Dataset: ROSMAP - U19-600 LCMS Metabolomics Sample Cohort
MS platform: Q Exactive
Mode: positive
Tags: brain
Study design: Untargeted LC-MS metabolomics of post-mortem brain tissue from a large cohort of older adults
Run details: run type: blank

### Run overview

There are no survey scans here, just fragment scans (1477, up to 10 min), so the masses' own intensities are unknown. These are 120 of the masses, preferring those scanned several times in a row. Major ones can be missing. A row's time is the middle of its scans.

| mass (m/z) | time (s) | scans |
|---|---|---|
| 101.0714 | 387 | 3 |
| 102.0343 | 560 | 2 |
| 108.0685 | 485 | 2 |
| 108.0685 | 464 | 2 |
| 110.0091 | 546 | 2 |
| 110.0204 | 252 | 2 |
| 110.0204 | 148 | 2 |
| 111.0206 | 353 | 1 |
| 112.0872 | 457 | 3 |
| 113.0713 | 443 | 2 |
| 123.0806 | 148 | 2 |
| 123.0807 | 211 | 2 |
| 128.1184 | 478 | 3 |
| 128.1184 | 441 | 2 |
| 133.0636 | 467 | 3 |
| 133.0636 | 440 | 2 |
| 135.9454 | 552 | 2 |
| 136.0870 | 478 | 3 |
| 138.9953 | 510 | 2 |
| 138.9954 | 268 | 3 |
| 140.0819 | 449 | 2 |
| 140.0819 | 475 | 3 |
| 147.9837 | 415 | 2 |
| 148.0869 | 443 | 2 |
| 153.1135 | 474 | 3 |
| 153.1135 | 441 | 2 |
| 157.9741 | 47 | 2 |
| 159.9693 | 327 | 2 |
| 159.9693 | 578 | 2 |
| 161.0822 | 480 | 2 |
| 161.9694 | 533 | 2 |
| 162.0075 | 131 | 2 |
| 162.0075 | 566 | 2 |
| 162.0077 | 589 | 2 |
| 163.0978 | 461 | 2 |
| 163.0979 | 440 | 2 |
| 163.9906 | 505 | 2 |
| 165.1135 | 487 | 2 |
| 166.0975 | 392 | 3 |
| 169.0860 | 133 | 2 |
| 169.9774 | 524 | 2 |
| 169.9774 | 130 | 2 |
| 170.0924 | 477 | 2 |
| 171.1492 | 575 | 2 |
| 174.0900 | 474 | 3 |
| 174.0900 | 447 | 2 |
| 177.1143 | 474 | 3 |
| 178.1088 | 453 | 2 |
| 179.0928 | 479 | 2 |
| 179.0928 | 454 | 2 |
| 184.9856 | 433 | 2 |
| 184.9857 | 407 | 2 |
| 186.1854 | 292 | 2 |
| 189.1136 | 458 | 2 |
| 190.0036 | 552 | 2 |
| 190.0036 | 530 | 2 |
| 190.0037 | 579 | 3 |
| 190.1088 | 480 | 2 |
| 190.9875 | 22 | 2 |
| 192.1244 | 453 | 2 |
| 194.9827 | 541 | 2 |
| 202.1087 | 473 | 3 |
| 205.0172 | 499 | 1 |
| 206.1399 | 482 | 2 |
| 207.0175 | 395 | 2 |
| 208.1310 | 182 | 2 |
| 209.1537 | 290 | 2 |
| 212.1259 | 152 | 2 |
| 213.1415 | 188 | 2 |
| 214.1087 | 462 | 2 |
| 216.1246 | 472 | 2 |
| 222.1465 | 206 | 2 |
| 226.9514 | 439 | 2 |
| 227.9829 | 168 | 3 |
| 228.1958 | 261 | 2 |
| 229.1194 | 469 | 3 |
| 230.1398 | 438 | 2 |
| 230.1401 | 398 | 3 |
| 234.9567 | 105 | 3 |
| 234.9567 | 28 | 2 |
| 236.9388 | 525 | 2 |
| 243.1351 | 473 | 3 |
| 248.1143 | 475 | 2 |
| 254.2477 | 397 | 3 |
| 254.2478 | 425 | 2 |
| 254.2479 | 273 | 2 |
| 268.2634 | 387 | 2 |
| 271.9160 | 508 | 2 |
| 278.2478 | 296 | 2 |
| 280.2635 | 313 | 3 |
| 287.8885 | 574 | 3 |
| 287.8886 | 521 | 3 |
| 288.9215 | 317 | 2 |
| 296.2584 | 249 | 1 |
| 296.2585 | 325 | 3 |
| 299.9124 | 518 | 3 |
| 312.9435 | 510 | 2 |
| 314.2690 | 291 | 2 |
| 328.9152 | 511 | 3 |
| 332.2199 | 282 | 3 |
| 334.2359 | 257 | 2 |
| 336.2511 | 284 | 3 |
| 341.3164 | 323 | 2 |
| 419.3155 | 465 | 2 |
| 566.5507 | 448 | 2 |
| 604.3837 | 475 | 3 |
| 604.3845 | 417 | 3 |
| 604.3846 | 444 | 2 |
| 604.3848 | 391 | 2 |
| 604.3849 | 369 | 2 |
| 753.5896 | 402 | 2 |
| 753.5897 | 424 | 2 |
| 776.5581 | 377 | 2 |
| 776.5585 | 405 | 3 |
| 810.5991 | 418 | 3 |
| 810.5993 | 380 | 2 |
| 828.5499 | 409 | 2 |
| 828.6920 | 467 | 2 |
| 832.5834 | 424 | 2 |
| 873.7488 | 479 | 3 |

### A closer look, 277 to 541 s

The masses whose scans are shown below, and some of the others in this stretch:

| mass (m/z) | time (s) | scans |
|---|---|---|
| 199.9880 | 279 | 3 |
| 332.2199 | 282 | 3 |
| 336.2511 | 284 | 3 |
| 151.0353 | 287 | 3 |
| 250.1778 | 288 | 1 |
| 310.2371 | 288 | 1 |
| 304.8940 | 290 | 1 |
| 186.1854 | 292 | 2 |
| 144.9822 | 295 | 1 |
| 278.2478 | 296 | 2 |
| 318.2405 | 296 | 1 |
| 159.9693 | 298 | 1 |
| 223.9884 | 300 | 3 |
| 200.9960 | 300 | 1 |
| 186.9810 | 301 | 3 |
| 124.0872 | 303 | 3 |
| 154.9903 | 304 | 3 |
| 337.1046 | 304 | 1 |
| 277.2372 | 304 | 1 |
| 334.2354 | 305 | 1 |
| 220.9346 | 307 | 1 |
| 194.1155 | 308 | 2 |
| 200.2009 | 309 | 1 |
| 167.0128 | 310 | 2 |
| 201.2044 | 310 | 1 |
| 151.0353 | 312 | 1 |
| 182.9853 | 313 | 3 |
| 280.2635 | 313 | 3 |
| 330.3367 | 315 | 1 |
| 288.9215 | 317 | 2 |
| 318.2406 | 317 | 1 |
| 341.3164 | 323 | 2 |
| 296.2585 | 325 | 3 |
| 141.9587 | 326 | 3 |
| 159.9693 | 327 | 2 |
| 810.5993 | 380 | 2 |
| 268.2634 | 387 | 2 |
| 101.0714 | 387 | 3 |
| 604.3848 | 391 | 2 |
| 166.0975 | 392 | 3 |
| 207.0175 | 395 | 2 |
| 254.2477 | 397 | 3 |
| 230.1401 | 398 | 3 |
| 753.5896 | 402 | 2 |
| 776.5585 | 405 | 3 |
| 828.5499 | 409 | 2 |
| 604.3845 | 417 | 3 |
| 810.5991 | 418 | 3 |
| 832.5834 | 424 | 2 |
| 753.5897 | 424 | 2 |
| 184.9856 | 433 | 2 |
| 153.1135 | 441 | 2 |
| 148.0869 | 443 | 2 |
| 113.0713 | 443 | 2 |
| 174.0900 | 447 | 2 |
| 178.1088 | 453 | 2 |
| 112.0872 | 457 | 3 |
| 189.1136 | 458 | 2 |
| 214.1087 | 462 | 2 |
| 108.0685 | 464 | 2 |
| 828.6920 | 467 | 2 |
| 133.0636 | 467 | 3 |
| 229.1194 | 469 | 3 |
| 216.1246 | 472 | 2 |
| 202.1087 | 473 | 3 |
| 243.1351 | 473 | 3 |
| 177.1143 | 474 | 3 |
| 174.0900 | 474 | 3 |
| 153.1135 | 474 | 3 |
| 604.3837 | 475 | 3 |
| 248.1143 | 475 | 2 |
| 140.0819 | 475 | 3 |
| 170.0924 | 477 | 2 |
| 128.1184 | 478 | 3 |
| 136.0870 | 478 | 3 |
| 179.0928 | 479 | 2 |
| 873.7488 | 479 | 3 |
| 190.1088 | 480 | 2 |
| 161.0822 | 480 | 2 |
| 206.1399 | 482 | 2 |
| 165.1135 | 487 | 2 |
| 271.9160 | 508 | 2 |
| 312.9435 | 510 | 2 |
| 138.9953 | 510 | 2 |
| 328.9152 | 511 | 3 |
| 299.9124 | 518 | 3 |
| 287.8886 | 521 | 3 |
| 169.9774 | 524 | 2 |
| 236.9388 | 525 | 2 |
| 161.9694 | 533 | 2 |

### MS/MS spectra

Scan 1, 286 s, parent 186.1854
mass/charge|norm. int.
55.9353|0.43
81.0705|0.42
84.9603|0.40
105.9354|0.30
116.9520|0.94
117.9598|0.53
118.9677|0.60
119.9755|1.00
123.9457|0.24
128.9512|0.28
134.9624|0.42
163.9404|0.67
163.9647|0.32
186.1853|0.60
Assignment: Ion formula probably C11H24NO+. Much of the strong signal is not assigned to this ion.

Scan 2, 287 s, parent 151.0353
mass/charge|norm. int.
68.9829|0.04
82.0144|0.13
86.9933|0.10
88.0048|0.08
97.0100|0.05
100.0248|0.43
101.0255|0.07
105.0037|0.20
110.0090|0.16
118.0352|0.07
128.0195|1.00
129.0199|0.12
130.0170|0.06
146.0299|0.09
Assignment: Reads as magnesium adduct ion (MgC5H7N2O2+).

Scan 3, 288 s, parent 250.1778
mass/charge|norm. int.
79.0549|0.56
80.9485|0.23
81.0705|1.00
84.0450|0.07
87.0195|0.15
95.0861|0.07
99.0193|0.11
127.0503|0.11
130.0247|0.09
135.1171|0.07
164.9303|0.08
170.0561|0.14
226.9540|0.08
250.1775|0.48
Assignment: Ion C13H25NNaO2+, likely [M+Na]+ of C13H25NO2; structure open. Another ion of the same compound would help confirm this.
Fragment ions: 250.1775 precursor; 135.1171 C10H15+; 95.0861 C7H11+; 84.0450 C4H6NO+; 81.0705 C6H9+; 79.0549 C6H7+

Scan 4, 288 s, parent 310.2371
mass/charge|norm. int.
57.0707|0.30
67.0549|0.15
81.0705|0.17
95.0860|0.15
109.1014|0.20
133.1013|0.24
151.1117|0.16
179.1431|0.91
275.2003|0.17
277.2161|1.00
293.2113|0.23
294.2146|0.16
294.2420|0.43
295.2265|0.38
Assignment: Ion formula probably C18H32NO3+.
Fragment ions: 293.2113 C18H29O3+; 275.2003 C18H27O2+; 179.1431 C12H19O+; 151.1117 C10H15O+; 133.1013 C10H13+; 109.1014 C8H13+; 95.0860 C7H11+; 81.0705 C6H9+; 67.0549 C5H7+; 57.0707 C4H9+

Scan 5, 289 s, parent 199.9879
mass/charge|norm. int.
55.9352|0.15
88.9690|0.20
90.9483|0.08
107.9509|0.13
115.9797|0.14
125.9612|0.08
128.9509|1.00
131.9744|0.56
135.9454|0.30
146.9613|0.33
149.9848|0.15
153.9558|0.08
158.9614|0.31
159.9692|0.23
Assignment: Likely inorganic or metal-containing ion.

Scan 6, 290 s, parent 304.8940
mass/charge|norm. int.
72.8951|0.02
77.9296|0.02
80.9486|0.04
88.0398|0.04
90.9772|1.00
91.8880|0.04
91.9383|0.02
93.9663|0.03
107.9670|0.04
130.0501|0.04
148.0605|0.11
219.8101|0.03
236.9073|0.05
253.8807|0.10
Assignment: Likely inorganic or metal-containing ion. A better scan would help confirm this.

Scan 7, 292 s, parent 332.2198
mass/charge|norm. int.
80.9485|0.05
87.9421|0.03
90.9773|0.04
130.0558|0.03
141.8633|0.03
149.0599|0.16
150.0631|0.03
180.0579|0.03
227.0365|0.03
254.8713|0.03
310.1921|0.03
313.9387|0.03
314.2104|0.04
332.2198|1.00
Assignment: Ion formula probably C18H31NNaO3+. A better scan would help confirm this.

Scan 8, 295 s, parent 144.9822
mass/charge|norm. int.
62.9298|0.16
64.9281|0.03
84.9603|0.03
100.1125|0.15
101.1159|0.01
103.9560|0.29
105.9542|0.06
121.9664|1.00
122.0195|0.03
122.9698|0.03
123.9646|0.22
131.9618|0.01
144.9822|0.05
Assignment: Likely inorganic or metal-containing ion.

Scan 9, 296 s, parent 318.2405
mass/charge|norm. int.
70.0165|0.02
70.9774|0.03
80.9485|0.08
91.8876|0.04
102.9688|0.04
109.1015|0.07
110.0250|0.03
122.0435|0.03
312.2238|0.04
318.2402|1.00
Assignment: Ion formula probably C18H33NNaO2+. Another ion of the same compound would help confirm this.

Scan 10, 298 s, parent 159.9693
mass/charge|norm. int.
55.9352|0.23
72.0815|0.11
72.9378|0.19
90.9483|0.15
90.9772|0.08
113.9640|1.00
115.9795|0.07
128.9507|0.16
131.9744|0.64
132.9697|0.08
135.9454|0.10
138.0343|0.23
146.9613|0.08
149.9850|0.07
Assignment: Likely inorganic or metal-containing ion.

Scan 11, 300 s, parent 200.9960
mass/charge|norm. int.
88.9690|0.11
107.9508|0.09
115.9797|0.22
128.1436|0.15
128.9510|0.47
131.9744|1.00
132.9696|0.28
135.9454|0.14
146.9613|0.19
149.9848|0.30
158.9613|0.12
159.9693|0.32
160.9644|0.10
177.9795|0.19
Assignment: Likely inorganic or metal-containing ion.

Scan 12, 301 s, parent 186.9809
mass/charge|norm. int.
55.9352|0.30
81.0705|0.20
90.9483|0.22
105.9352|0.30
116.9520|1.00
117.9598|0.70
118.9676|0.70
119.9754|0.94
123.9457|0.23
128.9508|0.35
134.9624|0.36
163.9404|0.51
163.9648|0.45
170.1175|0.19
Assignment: Likely inorganic or metal-containing ion.

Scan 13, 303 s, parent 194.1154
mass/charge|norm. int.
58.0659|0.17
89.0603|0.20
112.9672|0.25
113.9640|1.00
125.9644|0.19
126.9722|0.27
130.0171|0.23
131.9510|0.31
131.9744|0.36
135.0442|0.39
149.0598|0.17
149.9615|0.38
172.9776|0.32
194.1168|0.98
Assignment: Likely inorganic or metal-containing ion. A better scan would help confirm this.

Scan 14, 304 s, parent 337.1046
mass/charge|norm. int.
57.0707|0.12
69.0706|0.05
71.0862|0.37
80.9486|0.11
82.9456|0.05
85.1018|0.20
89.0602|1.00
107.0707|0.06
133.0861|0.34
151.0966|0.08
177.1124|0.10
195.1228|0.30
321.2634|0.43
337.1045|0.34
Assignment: Ion formula probably C18H18NaO5+. A better scan would help confirm this.
Fragment ions: 337.1045 precursor; 107.0707 C4H11O3+; 85.1018 C6H13+; 71.0862 C5H11+; 69.0706 C5H9+; 57.0707 C4H9+

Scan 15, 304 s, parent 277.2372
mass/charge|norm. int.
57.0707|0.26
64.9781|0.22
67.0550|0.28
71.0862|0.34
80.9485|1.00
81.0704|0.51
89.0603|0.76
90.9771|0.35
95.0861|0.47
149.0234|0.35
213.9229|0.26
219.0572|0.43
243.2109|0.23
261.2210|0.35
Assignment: Ion C15H33O4+, likely [M+H]+ of C15H32O4; structure open.
Fragment ions: 95.0861 C7H11+; 81.0704 C6H9+; 71.0862 C5H11+; 67.0550 C5H7+; 57.0707 C4H9+
Chance of each structure for C15H32O4 [M+H]+: 27% 2-[2-(2-nonoxyethoxy)ethoxy]ethanol, CCCCCCCCCOCCOCCOCCO; 73% not listed

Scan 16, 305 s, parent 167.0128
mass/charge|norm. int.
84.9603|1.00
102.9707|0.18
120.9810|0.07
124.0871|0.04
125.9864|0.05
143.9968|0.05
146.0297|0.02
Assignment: Likely inorganic or metal-containing ion.

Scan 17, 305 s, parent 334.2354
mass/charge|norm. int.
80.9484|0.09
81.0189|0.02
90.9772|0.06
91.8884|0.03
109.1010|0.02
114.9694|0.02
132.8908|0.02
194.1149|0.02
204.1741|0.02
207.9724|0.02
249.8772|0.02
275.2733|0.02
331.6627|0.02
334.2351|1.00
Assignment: Ion formula probably C18H33NNaO3+. Another ion of the same compound would help confirm this.

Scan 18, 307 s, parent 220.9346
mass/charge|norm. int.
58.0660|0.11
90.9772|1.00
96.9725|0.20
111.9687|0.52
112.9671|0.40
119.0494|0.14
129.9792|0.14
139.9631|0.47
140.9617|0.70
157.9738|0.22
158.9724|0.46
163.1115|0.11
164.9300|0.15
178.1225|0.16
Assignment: Likely inorganic or metal-containing ion.

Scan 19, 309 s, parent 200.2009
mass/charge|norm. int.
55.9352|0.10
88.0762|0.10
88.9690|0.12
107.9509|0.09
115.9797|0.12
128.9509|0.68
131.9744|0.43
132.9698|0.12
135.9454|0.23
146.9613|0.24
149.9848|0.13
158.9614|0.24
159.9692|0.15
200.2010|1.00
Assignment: Composition C12H26NO+; not identified further. A better scan would help confirm this. Much of the strong signal is not assigned to this ion.

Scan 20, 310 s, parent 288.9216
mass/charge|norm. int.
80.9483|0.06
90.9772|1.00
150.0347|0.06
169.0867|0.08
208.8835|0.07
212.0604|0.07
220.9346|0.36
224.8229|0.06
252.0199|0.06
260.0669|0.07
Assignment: Likely inorganic or metal-containing ion.

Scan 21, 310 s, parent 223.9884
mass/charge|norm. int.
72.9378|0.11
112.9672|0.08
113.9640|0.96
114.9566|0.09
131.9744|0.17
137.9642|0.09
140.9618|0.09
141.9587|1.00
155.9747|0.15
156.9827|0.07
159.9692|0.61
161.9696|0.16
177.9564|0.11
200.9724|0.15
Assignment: Likely inorganic or metal-containing ion.

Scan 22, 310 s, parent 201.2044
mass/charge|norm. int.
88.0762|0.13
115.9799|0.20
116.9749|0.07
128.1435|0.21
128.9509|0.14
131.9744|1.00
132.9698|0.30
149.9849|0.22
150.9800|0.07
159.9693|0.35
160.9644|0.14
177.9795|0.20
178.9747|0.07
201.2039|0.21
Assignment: Ion formula probably C12H26NO+. What was isolated is the M+1 isotope of that ion.

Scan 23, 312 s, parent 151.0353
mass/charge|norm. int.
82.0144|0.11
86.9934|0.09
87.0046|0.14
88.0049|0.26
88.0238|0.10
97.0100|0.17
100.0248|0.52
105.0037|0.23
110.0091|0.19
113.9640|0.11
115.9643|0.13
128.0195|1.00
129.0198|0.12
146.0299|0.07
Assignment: Reads as magnesium adduct ion (MgC5H7N2O2+).

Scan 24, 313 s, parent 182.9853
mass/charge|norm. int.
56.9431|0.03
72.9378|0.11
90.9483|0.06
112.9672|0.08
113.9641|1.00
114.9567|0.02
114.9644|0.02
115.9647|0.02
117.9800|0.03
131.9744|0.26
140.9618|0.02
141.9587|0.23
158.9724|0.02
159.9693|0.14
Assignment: Likely inorganic or metal-containing ion.

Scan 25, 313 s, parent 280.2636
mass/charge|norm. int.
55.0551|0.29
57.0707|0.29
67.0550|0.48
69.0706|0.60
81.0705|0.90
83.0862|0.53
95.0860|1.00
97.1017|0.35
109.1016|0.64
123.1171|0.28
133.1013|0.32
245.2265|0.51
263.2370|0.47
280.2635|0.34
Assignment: Tentatively the lipid FA 18:2 amide (C18H33NO, [M+H]+).
Fragment ions: 280.2635 precursor; 263.2370 C18H31O+; 245.2265 C18H29+; 133.1013 C10H13+; 123.1171 C9H15+; 109.1016 C8H13+; 97.1017 C7H13+; 95.0860 C7H11+; 83.0862 C6H11+; 81.0705 C6H9+; 69.0706 C5H9+; 67.0550 C5H7+; 57.0707 C4H9+; 55.0551 C4H7+

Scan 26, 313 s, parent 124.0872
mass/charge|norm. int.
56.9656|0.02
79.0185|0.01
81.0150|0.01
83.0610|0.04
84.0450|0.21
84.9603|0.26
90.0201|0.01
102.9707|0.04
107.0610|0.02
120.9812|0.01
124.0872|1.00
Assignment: Ion formula probably C6H10N3+. A better scan would help confirm this.

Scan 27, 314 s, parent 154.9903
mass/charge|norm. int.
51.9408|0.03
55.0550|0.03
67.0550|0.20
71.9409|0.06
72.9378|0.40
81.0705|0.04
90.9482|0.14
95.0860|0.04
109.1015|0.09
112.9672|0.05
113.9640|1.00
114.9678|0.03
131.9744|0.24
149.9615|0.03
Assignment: Reads as iron adduct ion (FeC4H7N2O+).

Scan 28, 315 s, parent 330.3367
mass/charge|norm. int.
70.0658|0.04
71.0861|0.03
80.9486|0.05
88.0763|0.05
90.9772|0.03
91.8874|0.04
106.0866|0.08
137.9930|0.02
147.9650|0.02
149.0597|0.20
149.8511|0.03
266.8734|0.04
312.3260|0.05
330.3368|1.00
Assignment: Composition C20H44NO2+; not identified further.

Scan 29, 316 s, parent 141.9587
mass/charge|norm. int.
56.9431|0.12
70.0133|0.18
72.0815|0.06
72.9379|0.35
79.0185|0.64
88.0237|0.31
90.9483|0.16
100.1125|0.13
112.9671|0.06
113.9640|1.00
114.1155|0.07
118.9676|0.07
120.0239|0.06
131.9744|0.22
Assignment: Likely inorganic or metal-containing ion.

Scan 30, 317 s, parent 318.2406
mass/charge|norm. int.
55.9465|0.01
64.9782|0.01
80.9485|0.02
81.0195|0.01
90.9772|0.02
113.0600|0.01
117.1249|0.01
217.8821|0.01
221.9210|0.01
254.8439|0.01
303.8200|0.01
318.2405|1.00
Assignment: Composition C18H33NNaO2+; not identified further. Another ion of the same compound would help confirm this.

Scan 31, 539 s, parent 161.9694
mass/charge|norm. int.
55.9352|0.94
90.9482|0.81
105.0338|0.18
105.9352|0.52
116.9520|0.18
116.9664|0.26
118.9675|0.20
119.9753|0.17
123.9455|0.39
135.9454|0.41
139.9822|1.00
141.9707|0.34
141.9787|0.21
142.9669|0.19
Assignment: Likely inorganic or metal-containing ion.

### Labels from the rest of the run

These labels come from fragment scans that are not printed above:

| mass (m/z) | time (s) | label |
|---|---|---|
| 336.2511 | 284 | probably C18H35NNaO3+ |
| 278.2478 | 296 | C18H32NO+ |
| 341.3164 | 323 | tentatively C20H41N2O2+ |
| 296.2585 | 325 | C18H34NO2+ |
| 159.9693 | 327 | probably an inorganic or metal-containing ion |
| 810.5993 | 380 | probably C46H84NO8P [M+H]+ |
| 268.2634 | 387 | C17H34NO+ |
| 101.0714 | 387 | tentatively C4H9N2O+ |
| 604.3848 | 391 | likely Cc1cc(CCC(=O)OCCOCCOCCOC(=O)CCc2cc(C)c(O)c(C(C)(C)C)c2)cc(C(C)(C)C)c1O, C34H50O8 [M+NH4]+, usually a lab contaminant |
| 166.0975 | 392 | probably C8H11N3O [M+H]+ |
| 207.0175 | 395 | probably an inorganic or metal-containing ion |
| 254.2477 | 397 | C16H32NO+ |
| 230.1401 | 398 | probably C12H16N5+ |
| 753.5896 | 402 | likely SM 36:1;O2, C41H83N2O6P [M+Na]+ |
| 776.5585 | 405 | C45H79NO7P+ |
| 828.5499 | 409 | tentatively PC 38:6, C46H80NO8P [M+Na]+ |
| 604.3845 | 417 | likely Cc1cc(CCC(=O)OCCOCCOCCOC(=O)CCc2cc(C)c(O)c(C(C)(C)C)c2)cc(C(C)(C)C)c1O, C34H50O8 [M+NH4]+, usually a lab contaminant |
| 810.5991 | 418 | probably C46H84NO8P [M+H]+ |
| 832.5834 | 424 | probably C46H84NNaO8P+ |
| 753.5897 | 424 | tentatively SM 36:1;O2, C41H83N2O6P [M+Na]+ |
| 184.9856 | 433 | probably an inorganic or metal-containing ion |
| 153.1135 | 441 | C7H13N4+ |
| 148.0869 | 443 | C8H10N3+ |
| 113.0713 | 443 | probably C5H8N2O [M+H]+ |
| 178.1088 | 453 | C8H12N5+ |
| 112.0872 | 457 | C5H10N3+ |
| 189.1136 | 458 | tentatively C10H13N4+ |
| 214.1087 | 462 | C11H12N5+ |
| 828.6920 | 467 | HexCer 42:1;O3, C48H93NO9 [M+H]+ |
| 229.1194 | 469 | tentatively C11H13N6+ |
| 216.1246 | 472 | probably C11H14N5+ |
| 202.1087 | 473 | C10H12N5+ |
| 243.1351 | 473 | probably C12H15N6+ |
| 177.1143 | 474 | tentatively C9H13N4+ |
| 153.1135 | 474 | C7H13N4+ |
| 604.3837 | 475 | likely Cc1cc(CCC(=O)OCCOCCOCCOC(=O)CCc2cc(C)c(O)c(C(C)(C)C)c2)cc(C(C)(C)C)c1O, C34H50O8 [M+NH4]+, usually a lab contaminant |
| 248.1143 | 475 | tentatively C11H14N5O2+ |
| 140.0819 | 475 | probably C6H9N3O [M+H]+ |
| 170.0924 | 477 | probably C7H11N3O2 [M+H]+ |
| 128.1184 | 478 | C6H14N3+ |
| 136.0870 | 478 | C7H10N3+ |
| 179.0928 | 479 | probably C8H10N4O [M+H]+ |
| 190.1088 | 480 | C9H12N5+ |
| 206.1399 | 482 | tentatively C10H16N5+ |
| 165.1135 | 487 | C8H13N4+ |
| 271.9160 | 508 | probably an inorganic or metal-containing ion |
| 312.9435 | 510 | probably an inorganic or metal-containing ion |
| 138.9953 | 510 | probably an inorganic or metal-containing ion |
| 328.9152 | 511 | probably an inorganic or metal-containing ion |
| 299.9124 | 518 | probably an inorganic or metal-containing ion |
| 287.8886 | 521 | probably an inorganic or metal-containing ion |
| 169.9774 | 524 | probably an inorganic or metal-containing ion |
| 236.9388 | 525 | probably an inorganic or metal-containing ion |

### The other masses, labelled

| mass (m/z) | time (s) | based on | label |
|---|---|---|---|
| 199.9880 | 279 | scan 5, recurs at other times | probably an inorganic or metal-containing ion (perhaps background, or a peak's tail) |
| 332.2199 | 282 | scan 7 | tentatively C18H31NNaO3+ |
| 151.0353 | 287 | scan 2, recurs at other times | probably a magnesium adduct ion (perhaps background, or a peak's tail) |
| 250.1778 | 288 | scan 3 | probably C13H25NO2 [M+Na]+ |
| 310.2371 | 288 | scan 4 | tentatively C18H32NO3+ |
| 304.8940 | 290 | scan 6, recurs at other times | probably an inorganic or metal-containing ion (perhaps background, or a peak's tail) |
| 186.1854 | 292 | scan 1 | tentatively C11H24NO+ (the spectrum may be mixed) |
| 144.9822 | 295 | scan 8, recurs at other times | probably an inorganic or metal-containing ion (perhaps background, or a peak's tail) |
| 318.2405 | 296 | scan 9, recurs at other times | tentatively C18H33NNaO2+ (perhaps background, or a peak's tail) |
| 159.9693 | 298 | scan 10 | probably an inorganic or metal-containing ion |
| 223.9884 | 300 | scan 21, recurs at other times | probably an inorganic or metal-containing ion (perhaps background, or a peak's tail) |
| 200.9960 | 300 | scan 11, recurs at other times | probably an inorganic or metal-containing ion (perhaps background, or a peak's tail) |
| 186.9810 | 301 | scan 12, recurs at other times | probably an inorganic or metal-containing ion (perhaps background, or a peak's tail) |
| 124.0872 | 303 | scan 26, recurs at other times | tentatively C6H10N3+ (perhaps background, or a peak's tail) |
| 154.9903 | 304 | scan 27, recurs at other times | probably an iron adduct ion (perhaps background, or a peak's tail) |
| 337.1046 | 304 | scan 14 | tentatively C18H18NaO5+ |
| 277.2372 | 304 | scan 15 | probably C15H32O4 [M+H]+ |
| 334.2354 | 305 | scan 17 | tentatively C18H33NNaO3+ |
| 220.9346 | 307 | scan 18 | probably an inorganic or metal-containing ion |
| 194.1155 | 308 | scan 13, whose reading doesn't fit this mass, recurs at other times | unlabelled (perhaps background, or a peak's tail) |
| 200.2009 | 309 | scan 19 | probably C12H26NO+ (the spectrum may be mixed) |
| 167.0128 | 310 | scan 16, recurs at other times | probably an inorganic or metal-containing ion (perhaps background, or a peak's tail) |
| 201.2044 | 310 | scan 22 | perhaps an isotope peak of C12H26NO+ |
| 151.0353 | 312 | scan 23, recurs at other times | probably a magnesium adduct ion (perhaps background, or a peak's tail) |
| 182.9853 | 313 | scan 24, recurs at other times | probably an inorganic or metal-containing ion (perhaps background, or a peak's tail) |
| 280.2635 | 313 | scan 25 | tentatively FA 18:2 amide, C18H33NO [M+H]+ |
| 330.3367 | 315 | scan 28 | probably C20H44NO2+ |
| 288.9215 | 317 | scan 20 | probably an inorganic or metal-containing ion |
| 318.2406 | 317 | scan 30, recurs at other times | probably C18H33NNaO2+ (perhaps background, or a peak's tail) |
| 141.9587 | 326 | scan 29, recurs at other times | probably an inorganic or metal-containing ion (perhaps background, or a peak's tail) |
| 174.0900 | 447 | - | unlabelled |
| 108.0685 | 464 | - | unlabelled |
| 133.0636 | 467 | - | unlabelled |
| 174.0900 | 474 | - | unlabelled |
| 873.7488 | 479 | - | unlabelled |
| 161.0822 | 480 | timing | probably [M+H-H2O]+ of the molecule that gives 179.0928 (C8H10N4O) |
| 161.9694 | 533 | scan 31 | probably an inorganic or metal-containing ion |

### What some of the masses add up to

- At 479 s, 2 masses probably come from one molecule, C8H10N4O: 179.0928 [M+H]+ and 161.0822 [M+H-H2O]+.